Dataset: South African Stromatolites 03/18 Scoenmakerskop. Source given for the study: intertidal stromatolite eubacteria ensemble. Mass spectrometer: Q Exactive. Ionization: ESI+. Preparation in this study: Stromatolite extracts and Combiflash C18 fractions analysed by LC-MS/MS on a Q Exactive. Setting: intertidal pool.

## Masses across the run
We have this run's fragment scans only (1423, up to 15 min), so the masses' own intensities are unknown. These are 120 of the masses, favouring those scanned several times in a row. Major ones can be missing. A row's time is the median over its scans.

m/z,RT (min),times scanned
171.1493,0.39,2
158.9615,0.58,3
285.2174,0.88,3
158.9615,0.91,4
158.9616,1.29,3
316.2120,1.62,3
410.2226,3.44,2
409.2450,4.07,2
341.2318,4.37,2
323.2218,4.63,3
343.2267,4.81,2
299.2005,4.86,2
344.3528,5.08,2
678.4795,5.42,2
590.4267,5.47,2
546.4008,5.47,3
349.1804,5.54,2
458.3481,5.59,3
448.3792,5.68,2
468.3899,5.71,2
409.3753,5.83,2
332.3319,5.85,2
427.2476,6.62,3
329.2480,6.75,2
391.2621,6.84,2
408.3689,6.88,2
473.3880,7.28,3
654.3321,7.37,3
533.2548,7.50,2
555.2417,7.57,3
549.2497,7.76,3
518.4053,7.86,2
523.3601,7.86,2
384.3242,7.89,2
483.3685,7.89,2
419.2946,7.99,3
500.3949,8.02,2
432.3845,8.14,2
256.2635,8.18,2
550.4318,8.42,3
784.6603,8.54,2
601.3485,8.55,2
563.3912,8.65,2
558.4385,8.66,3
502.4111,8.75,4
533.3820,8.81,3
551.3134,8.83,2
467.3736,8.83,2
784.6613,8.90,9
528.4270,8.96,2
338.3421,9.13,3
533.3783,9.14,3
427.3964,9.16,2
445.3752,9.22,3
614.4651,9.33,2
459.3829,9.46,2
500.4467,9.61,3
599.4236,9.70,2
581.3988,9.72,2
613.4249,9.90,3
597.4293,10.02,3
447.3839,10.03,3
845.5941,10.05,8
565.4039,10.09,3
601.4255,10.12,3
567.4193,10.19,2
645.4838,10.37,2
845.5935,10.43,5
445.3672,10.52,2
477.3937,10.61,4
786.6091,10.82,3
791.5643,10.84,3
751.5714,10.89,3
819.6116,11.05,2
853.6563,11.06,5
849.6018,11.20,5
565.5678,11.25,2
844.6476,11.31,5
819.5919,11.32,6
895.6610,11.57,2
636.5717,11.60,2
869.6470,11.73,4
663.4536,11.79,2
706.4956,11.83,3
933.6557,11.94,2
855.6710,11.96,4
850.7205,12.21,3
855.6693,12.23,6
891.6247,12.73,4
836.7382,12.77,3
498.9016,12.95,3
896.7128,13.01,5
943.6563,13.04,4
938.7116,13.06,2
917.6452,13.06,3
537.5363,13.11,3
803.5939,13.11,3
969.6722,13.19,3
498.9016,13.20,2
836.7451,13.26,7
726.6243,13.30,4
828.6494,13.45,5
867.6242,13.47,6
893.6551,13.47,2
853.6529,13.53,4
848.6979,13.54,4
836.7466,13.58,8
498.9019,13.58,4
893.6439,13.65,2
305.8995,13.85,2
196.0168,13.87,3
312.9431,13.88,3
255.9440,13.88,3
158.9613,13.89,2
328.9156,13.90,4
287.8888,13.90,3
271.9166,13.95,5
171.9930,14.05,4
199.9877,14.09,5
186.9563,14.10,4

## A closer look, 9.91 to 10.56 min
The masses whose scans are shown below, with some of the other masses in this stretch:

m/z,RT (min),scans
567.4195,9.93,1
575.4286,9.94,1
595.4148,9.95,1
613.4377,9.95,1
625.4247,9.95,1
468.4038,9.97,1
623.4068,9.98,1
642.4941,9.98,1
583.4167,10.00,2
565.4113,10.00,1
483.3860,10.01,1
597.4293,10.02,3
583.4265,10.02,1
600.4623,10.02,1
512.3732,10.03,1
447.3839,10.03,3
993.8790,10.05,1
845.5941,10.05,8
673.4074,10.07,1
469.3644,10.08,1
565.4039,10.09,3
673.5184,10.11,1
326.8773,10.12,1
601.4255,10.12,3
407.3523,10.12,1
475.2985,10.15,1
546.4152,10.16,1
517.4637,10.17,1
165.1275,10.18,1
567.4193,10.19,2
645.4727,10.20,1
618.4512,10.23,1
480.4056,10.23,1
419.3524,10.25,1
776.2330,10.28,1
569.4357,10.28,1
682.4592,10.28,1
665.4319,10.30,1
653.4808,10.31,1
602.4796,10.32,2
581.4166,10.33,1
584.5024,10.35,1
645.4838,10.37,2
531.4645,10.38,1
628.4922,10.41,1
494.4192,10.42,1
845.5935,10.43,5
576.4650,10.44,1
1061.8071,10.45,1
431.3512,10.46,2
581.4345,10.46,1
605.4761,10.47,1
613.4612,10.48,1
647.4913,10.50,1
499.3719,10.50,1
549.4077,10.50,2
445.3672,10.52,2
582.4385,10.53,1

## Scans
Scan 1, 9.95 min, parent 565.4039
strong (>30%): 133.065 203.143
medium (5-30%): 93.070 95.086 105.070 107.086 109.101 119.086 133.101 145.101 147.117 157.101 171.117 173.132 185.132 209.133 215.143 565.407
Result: [M+H]+ of Canthaxanthin (Euglenanone) (C40H52O2); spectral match. CC(C=CC=C(C)C=CC1=C(C)C(=O)CCC1(C)C)=CC=CC=C(C)C=CC=C(C)C=CC1=C(C)C(=O)CCC1(C)C.
Fragment ions: 93.070 C7H9+; 95.086 C7H11+; 105.070 C8H9+; 107.086 C8H11+; 109.101 C8H13+; 119.086 C9H11+; 133.065 C9H9O+; 133.101 C10H13+; 145.101 C11H13+; 147.117 C11H15+; 157.101 C12H13+; 171.117 C13H15+; 173.132 C13H17+; 185.132 C14H17+; 203.143 C14H19O+; 209.133 C16H17+; 215.143 C15H19O+; 565.407 precursor

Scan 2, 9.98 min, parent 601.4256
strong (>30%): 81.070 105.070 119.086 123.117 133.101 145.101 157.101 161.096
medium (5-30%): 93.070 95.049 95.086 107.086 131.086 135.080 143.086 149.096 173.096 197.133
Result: The ion is C40H57O4+. Estimated probability 1.00. Class: Prenol lipids.
Fragment ions: 81.070 C6H9+; 93.070 C7H9+; 95.049 C6H7O+; 95.086 C7H11+; 105.070 C8H9+; 107.086 C8H11+; 119.086 C9H11+; 123.117 C9H15+; 131.086 C10H11+; 133.101 C10H13+; 135.080 C9H11O+; 143.086 C11H11+; 145.101 C11H13+; 149.096 C10H13O+; 157.101 C12H13+; 161.096 C11H13O+; 173.096 C12H13O+; 197.133 C15H17+

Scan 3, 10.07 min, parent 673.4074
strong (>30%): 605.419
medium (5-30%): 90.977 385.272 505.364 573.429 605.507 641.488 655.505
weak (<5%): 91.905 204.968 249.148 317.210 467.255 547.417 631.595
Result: Formula candidates: C40H58NaO7+ 0.26.

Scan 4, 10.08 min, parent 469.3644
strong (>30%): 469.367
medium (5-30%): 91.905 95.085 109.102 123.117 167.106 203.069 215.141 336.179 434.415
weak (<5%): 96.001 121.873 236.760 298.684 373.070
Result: Best ion formula, uncertain: C29H50NaO3+. Another ion of the same compound would help confirm this. Estimated probability 0.79.
Fragment ions: 95.085 C7H11+; 109.102 C8H13+; 123.117 C9H15+; 167.106 C10H15O2+; 203.069 C10H12NaO3+; 215.141 C13H20NaO+; 469.367 precursor

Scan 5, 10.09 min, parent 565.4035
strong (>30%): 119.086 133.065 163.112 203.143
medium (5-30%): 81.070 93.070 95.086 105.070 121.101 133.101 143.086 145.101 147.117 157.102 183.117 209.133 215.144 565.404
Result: [M+H]+ of C40H52O2. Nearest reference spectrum Canthaxanthin (Euglenanone), C(=CC=C(C)C=CC1=C(C)C(=O)CCC1(C)C)C(C)=CC=CC=C(C)C=CC=C(C)C=CC1=C(C)C(=O)CCC1(C)C; the fit is partial, so an isomer is as likely.
Fragment ions: 81.070 C6H9+; 93.070 C7H9+; 95.086 C7H11+; 105.070 C8H9+; 119.086 C9H11+; 121.101 C9H13+; 133.065 C9H9O+; 133.101 C10H13+; 143.086 C11H11+; 145.101 C11H13+; 147.117 C11H15+; 157.102 C12H13+; 163.112 C11H15O+; 183.117 C14H15+; 203.143 C14H19O+; 209.133 C16H17+; 215.144 C15H19O+; 565.404 precursor

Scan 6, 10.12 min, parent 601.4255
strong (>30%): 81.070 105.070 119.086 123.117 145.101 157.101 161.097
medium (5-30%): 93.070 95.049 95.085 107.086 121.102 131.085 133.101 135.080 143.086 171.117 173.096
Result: The ion is C40H57O4+. Estimated probability 1.00. Class: Prenol lipids.
Fragment ions: 81.070 C6H9+; 93.070 C7H9+; 95.049 C6H7O+; 95.085 C7H11+; 105.070 C8H9+; 107.086 C8H11+; 119.086 C9H11+; 121.102 C9H13+; 123.117 C9H15+; 131.085 C10H11+; 133.101 C10H13+; 135.080 C9H11O+; 143.086 C11H11+; 145.101 C11H13+; 157.101 C12H13+; 161.097 C11H13O+; 171.117 C13H15+; 173.096 C12H13O+

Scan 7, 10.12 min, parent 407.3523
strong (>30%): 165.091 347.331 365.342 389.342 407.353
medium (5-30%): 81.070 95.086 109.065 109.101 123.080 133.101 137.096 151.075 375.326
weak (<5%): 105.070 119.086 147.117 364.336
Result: The ion is C26H47O3+. Estimated probability 0.96.
Fragment ions: 81.070 C6H9+; 95.086 C7H11+; 105.070 C8H9+; 109.065 C7H9O+; 109.101 C8H13+; 119.086 C9H11+; 123.080 C8H11O+; 133.101 C10H13+; 137.096 C9H13O+; 147.117 C11H15+; 151.075 C9H11O2+; 165.091 C10H13O2+; 347.331 C24H43O+ (C2H4O2 lost); 365.342 C24H45O2+ (C2H2O lost); 375.326 C25H43O2+ (CH4O lost); 389.342 C26H45O2+ (H2O lost); 407.353 precursor

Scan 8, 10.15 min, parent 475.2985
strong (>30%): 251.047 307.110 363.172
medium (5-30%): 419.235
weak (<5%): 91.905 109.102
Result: Ion C28H44O4P+, likely [M+H]+ of C28H43O4P; structure open. Estimated probability 0.99.
Fragment ions: 251.047 C12H12O4P+; 307.110 C16H20O4P+ (C12H24 lost); 363.172 C20H28O4P+ (C8H16 lost); 419.235 C24H36O4P+ (C4H8 lost)
Chance of each structure for C28H43O4P [M+H]+: bis(2,4-ditert-butylphenyl) hydrogen phosphate, CC(C)(C)c1ccc(OP(=O)(O)Oc2ccc(C(C)(C)C)cc2C(C)(C)C)c(C(C)(C)C)c1: 39%; something else: 61%

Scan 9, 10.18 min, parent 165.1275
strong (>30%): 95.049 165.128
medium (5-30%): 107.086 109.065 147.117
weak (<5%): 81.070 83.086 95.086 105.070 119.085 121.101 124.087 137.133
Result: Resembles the [M+H]+ spectrum of Cashmeran (CC1C(C)(C)C2=C(C(=O)CCC2)C1(C)C, m/z 207.1743); the precursor differs by -C3H6. Likely C11H16O, observed as [M+H]+. The scaffold is a hypothesis.
Fragment ions: 81.070 C6H9+ (C5H8O lost); 95.049 C6H7O+ (C5H10 lost); 95.086 C7H11+ (C4H6O lost); 105.070 C8H9+ (C3H8O lost); 107.086 C8H11+ (C3H6O lost); 109.065 C7H9O+ (C4H8 lost); 119.085 C9H11+ (C2H6O lost); 121.101 C9H13+ (C2H4O lost); 147.117 C11H15+ (H2O lost); 165.128 precursor

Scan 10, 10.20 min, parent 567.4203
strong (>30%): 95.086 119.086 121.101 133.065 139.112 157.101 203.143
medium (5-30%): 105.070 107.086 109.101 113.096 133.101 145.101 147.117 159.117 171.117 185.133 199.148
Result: Ion C40H55O2+, likely [M+H]+ of C40H54O2; structure open. Estimated probability 0.93. Class: Prenol lipids.
Fragment ions: 95.086 C7H11+; 105.070 C8H9+; 107.086 C8H11+; 109.101 C8H13+; 113.096 C7H13O+; 119.086 C9H11+; 121.101 C9H13+; 133.065 C9H9O+; 133.101 C10H13+; 139.112 C9H15O+; 145.101 C11H13+; 147.117 C11H15+; 157.101 C12H13+; 159.117 C12H15+; 171.117 C13H15+; 185.133 C14H17+; 199.148 C15H19+; 203.143 C14H19O+
Chance of each structure for C40H54O2 [M+H]+: 3'-Hydroxyechinenone, CC(C=CC=C(C)C=CC1=C(C)CC(O)CC1(C)C)=CC=CC=C(C)C=CC=C(C)C=CC1=C(C)C(=O)CCC1(C)C: 17%; 4'-hydroxyechinenone, CC(C=CC=C(C)C=CC1=C(C)C(=O)CCC1(C)C)=CC=CC=C(C)C=CC=C(C)C=CC1=C(C)C(O)CCC1(C)C: 10%; CC(C=CC=C(C)C=CC1=C(C)C(=O)CCC1(C)C)=CC=CC=C(C)C=CC=C(C)C=CC1=C(C)CCC(O)C1(C)C: 4%; something else: 69%

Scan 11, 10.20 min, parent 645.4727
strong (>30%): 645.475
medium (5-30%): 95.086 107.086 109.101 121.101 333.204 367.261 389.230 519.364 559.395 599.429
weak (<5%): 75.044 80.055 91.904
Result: Fragments with one fitting formula: 121.101 C9H13+, 109.101 C8H13+, 107.086 C8H11+, 95.086 C7H11+, 75.044 C3H7O2+.

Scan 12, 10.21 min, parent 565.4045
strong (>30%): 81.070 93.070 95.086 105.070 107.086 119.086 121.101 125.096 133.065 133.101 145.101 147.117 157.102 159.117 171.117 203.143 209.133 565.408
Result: Level 3: C40H52O2 | [M+H]+ | Canthaxanthin (Euglenanone) or isomer | CC(C=CC=C(C)C=CC1=C(C)C(=O)CCC1(C)C)=CC=CC=C(C)C=CC=C(C)C=CC1=C(C)C(=O)CCC1(C)C. Class: Lipids and lipid-like molecules > Prenol lipids.
Fragment ions: 81.070 C6H9+; 93.070 C7H9+; 95.086 C7H11+; 105.070 C8H9+; 107.086 C8H11+; 119.086 C9H11+; 121.101 C9H13+; 133.065 C9H9O+; 133.101 C10H13+; 145.101 C11H13+; 147.117 C11H15+; 157.102 C12H13+; 159.117 C12H15+; 171.117 C13H15+; 203.143 C14H19O+; 209.133 C16H17+; 565.408 precursor

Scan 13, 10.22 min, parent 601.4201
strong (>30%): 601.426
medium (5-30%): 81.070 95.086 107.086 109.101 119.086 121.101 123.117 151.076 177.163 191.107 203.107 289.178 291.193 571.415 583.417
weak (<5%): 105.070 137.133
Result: Fragments with one fitting formula: 137.133 C10H17+, 123.117 C9H15+, 121.101 C9H13+, 119.086 C9H11+, 109.101 C8H13+, 107.086 C8H11+, 105.070 C8H9+, 95.086 C7H11+, 81.070 C6H9+.

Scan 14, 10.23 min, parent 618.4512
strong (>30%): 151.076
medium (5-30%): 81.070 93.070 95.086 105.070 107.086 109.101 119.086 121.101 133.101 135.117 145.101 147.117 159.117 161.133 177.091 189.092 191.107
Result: Formula candidates: C40H60NO4+ 0.68. Under C40H60NO4+: assigned product ions: 191.107 C12H15O2+, 189.092 C12H13O2+, 177.091 C11H13O2+, 161.133 C12H17+, 159.117 C12H15+, 151.076 C9H11O2+, 147.117 C11H15+, 145.101 C11H13+, 135.117 C10H15+, 133.101 C10H13+, 121.101 C9H13+, 119.086 C9H11+, 109.101 C8H13+, 107.086 C8H11+, 105.070 C8H9+, 95.086 C7H11+, 93.070 C7H9+, 81.070 C6H9+.

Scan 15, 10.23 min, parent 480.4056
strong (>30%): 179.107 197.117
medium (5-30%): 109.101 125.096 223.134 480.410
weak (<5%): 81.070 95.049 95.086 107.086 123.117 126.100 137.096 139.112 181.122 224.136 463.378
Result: Best ion formula, uncertain: C29H54NO4+. Estimated probability 0.80.
Fragment ions: 107.086 C8H11+; 109.101 C8H13+; 125.096 C8H13O+; 137.096 C9H13O+; 179.107 C11H15O2+; 197.117 C11H17O3+; 223.134 C13H19O3+; 480.410 precursor

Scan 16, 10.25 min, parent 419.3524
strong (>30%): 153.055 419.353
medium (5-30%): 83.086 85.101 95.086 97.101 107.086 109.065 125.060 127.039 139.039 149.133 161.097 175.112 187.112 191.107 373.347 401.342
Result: Best ion formula, uncertain: C27H47O3+. Estimated probability 0.86.
Fragment ions: 83.086 C6H11+; 85.101 C6H13+; 95.086 C7H11+; 97.101 C7H13+; 107.086 C8H11+; 109.065 C7H9O+; 125.060 C7H9O2+; 127.039 C6H7O3+; 139.039 C7H7O3+; 149.133 C11H17+; 153.055 C8H9O3+; 161.097 C11H13O+; 175.112 C12H15O+; 187.112 C13H15O+; 191.107 C12H15O2+; 373.347 C26H45O+ (CH2O2 lost); 401.342 C27H45O2+ (H2O lost); 419.353 precursor

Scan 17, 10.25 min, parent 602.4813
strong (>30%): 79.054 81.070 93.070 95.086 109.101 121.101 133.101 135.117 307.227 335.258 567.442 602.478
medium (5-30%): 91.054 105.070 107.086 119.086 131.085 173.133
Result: The fragments point to diacylglycerol: DG 16:3_18:3, C37H60O5, [M+NH4]+. Double-bond positions are not determined.
Fragment ions: 79.054 C6H7+; 81.070 C6H9+; 91.054 C7H7+; 93.070 C7H9+; 95.086 C7H11+; 105.070 C8H9+; 107.086 C8H11+; 109.101 C8H13+; 119.086 C9H11+; 121.101 C9H13+; 131.085 C10H11+; 133.101 C10H13+; 135.117 C10H15+; 173.133 C13H17+; 307.227 C19H31O3+; 335.258 C21H35O3+; 567.442 C37H59O4+ (H2O + NH3 lost); 602.478 precursor

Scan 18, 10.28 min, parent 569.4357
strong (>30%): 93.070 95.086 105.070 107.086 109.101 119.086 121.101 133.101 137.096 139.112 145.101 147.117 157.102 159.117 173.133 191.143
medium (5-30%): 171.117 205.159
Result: [M+H]+ of C40H56O2; probably Zeaxanthin, CC(C=CC=C(C)C=CC1=C(C)CC(O)CC1(C)C)=CC=CC=C(C)C=CC=C(C)C=CC1=C(C)CC(O)CC1(C)C or a near isomer. Estimated probability 0.76.
Fragment ions: 93.070 C7H9+; 95.086 C7H11+; 105.070 C8H9+; 107.086 C8H11+; 109.101 C8H13+; 119.086 C9H11+; 121.101 C9H13+; 133.101 C10H13+; 137.096 C9H13O+; 139.112 C9H15O+; 145.101 C11H13+; 147.117 C11H15+; 157.102 C12H13+; 159.117 C12H15+; 171.117 C13H15+; 173.133 C13H17+; 191.143 C13H19O+; 205.159 C14H21O+
Chance of each structure for C40H56O2 [M+H]+: Zeaxanthin, CC(C=CC=C(C)C=CC1=C(C)CC(O)CC1(C)C)=CC=CC=C(C)C=CC=C(C)C=CC1=C(C)CC(O)CC1(C)C: 21%; Isozeaxanthin, CC(C=CC=C(C)C=CC1=C(C)C(O)CCC1(C)C)=CC=CC=C(C)C=CC=C(C)C=CC1=C(C)C(O)CCC1(C)C: 3%; something else: 76%

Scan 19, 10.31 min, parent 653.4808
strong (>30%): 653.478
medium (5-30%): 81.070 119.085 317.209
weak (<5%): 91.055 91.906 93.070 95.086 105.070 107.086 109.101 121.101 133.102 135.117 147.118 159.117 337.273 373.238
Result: Fragments with one fitting formula: 159.117 C12H15+, 135.117 C10H15+, 133.102 C10H13+, 121.101 C9H13+, 119.085 C9H11+, 109.101 C8H13+, 107.086 C8H11+, 105.070 C8H9+, 95.086 C7H11+, 93.070 C7H9+, 91.055 C7H7+, 81.070 C6H9+.

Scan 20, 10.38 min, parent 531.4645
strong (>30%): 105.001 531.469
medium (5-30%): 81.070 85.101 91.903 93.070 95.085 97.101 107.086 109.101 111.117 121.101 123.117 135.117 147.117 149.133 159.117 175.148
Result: Fragments with one fitting formula: 159.117 C12H15+, 149.133 C11H17+, 147.117 C11H15+, 135.117 C10H15+, 123.117 C9H15+, 121.101 C9H13+, 111.117 C8H15+, 109.101 C8H13+, 107.086 C8H11+, 97.101 C7H13+, 95.085 C7H11+, 93.070 C7H9+, 85.101 C6H13+, 81.070 C6H9+.

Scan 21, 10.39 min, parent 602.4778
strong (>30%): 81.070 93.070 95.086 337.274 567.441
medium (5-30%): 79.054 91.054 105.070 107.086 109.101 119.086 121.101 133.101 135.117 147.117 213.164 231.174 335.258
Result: diacylglycerol; DG 34:6; C37H60O5; [M+NH4]+.
Fragment ions: 79.054 C6H7+; 81.070 C6H9+; 91.054 C7H7+; 93.070 C7H9+; 95.086 C7H11+; 105.070 C8H9+; 107.086 C8H11+; 109.101 C8H13+; 119.086 C9H11+; 121.101 C9H13+; 133.101 C10H13+; 135.117 C10H15+; 147.117 C11H15+; 213.164 C16H21+; 231.174 C16H23O+; 335.258 C21H35O3+; 337.274 C21H37O3+; 567.441 C37H59O4+ (H2O + NH3 lost)

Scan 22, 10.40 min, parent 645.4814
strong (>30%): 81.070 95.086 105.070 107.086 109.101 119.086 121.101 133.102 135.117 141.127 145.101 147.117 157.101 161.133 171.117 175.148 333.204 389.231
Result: Fragments with one fitting formula: 171.117 C13H15+, 161.133 C12H17+, 157.101 C12H13+, 147.117 C11H15+, 145.101 C11H13+, 135.117 C10H15+, 133.102 C10H13+, 121.101 C9H13+, 119.086 C9H11+, 109.101 C8H13+, 107.086 C8H11+, 105.070 C8H9+, 95.086 C7H11+, 81.070 C6H9+.

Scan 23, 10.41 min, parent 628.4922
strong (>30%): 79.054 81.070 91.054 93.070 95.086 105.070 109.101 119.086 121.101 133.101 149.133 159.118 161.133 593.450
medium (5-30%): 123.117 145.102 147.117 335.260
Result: Fragments with one fitting formula: 161.133 C12H17+, 159.118 C12H15+, 149.133 C11H17+, 147.117 C11H15+, 145.102 C11H13+, 133.101 C10H13+, 123.117 C9H15+, 121.101 C9H13+, 119.086 C9H11+, 109.101 C8H13+, 105.070 C8H9+, 95.086 C7H11+, 93.070 C7H9+, 91.054 C7H7+, 81.070 C6H9+, 79.054 C6H7+.

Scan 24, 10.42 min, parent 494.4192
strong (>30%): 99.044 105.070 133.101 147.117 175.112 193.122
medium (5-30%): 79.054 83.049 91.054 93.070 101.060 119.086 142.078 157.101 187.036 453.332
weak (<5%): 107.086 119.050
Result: Ion C30H56NO4+, likely [M+NH4]+ of C30H52O4; structure open. Estimated probability 0.81.
Fragment ions: 79.054 C6H7+; 83.049 C5H7O+; 91.054 C7H7+; 93.070 C7H9+; 99.044 C5H7O2+; 101.060 C5H9O2+; 105.070 C8H9+; 119.050 C8H7O+; 119.086 C9H11+; 133.101 C10H13+; 147.117 C11H15+; 157.101 C12H13+; 175.112 C12H15O+; 193.122 C12H17O2+

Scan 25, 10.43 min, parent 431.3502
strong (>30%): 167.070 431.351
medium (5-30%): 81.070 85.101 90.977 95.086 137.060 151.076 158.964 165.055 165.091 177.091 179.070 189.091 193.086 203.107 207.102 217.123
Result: Best ion formula, uncertain: C28H47O3+. Estimated probability 0.78.
Fragment ions: 81.070 C6H9+; 85.101 C6H13+; 95.086 C7H11+; 137.060 C8H9O2+; 151.076 C9H11O2+; 165.055 C9H9O3+; 165.091 C10H13O2+; 167.070 C9H11O3+; 177.091 C11H13O2+; 179.070 C10H11O3+; 189.091 C12H13O2+; 193.086 C11H13O3+; 203.107 C13H15O2+; 207.102 C12H15O3+; 217.123 C14H17O2+; 431.351 precursor
Chance of each structure for C28H46O3 [M+H]+: CC(=CCC1=C(O)C(C)=C(C)C(=O)C1=O)CCCC(C)CCCC(C)CCCC(C)C: 14%; CC1=C(C)C2=C(CCC(C)(CCCC(C)CCCC(C)CCCC(C)C)O2)C(=O)C1=O: 12%; something else: 74%

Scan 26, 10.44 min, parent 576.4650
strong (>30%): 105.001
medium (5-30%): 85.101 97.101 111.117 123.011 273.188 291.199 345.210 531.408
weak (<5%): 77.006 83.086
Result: Ion C32H66NO5S+, likely [M+NH4]+ of C32H62O5S; structure open. Estimated probability 0.95. Class: Carboxylic acids and derivatives.
Fragment ions: 85.101 C6H13+; 97.101 C7H13+; 105.001 C3H5O2S+; 111.117 C8H15+; 123.011 C3H7O3S+; 273.188 C15H29O2S+; 291.199 C15H31O3S+; 531.408 C30H59O5S+ (C2H7N lost)

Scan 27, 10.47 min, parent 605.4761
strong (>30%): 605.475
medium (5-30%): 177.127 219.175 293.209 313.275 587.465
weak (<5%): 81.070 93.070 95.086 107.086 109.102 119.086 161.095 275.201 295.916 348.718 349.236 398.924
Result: Mass differences fit H2O to 587.465. Formula candidates: C35H66NaO6+ 0.65. If right, neutral C35H66O6, [M+Na]+. Under C35H66NaO6+: assigned product ions: 587.465 C35H64NaO5+, 349.236 C19H34NaO4+, 313.275 C19H37O3+, 293.209 C16H30NaO3+, 275.201 C18H27O2+, 219.175 C15H23O+, 177.127 C12H17O+, 161.095 C11H13O+, 119.086 C9H11+, 109.102 C8H13+, 107.086 C8H11+, 95.086 C7H11+, 93.070 C7H9+, 81.070 C6H9+.

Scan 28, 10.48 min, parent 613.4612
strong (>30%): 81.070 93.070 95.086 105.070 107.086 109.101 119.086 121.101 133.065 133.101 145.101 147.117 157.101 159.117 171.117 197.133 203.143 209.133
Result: Level 3: related to the [M+H]+ ion of Antheraxanthin, CC(C=CC=C(C)C=CC1=C(C)CC(O)CC1(C)C)=CC=CC=C(C)C=CC=C(C)C=CC12OC1(C)CC(O)CC2(C)C, with +C2H4 (+28.0313 Da). That gives C42H60O3 ([M+H]+). The scaffold is a hypothesis.
Fragment ions: 93.070 C7H9+; 95.086 C7H11+; 105.070 C8H9+; 107.086 C8H11+; 109.101 C8H13+; 119.086 C9H11+; 121.101 C9H13+; 133.101 C10H13+; 145.101 C11H13+; 147.117 C11H15+; 157.101 C12H13+; 159.117 C12H15+; 171.117 C13H15+; 197.133 C15H17+; 203.143 C14H19O+; 209.133 C16H17+

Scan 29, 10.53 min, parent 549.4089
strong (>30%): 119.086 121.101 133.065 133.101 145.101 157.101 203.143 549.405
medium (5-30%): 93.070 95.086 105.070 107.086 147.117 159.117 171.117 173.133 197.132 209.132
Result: Best ion formula, uncertain: C40H53O+. Estimated probability 0.76. Class: Prenol lipids.
Fragment ions: 93.070 C7H9+; 95.086 C7H11+; 105.070 C8H9+; 107.086 C8H11+; 119.086 C9H11+; 121.101 C9H13+; 133.065 C9H9O+; 133.101 C10H13+; 145.101 C11H13+; 147.117 C11H15+; 157.101 C12H13+; 159.117 C12H15+; 171.117 C13H15+; 173.133 C13H17+; 197.132 C15H17+; 203.143 C14H19O+; 209.132 C16H17+; 549.405 precursor

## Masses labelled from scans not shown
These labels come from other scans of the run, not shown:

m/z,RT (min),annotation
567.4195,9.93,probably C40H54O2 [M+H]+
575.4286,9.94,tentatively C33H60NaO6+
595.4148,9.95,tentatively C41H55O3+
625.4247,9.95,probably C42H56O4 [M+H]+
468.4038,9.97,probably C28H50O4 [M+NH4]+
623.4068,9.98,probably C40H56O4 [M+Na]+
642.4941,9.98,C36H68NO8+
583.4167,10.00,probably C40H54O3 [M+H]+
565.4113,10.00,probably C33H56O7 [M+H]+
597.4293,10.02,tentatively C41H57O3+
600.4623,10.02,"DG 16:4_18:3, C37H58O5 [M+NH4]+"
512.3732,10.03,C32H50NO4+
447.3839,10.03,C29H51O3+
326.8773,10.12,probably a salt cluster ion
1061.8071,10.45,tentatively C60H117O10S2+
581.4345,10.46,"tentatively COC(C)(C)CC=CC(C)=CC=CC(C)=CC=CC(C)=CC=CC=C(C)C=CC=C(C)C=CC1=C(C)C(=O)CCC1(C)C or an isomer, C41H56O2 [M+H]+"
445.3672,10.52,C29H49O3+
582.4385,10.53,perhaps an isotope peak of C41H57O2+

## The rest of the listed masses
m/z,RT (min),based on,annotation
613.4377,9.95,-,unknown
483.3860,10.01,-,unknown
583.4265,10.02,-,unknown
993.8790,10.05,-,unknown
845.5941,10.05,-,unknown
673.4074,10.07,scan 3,unknown
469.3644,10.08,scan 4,tentatively C29H50NaO3+
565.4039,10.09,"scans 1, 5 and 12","putatively Canthaxanthin (Euglenanone), C40H52O2 [M+H]+"
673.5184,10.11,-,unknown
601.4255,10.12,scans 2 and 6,C40H57O4+
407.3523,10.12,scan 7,C26H47O3+
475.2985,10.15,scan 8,probably C28H43O4P [M+H]+
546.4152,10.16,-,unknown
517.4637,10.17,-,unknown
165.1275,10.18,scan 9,probably C11H16O [M+H]+
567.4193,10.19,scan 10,probably C40H54O2 [M+H]+
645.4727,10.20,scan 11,unknown
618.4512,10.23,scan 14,unknown
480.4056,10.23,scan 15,tentatively C29H54NO4+
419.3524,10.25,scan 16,tentatively C27H47O3+
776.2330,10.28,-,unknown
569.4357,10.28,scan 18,"likely Zeaxanthin or an isomer, C40H56O2 [M+H]+"
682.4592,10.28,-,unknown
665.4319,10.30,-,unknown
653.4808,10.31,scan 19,unknown
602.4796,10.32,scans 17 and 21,"DG 16:3_18:3, C37H60O5 [M+NH4]+"
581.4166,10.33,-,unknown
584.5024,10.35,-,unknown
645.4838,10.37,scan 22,unknown
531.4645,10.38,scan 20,unknown
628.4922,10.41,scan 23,unknown
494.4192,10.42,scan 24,probably C30H52O4 [M+NH4]+
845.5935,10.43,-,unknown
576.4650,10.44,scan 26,probably C32H62O5S [M+NH4]+
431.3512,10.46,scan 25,tentatively C28H47O3+
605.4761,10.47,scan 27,unknown
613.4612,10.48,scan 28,probably C42H60O3 [M+H]+
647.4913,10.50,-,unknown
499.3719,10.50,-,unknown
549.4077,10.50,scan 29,tentatively C40H53O+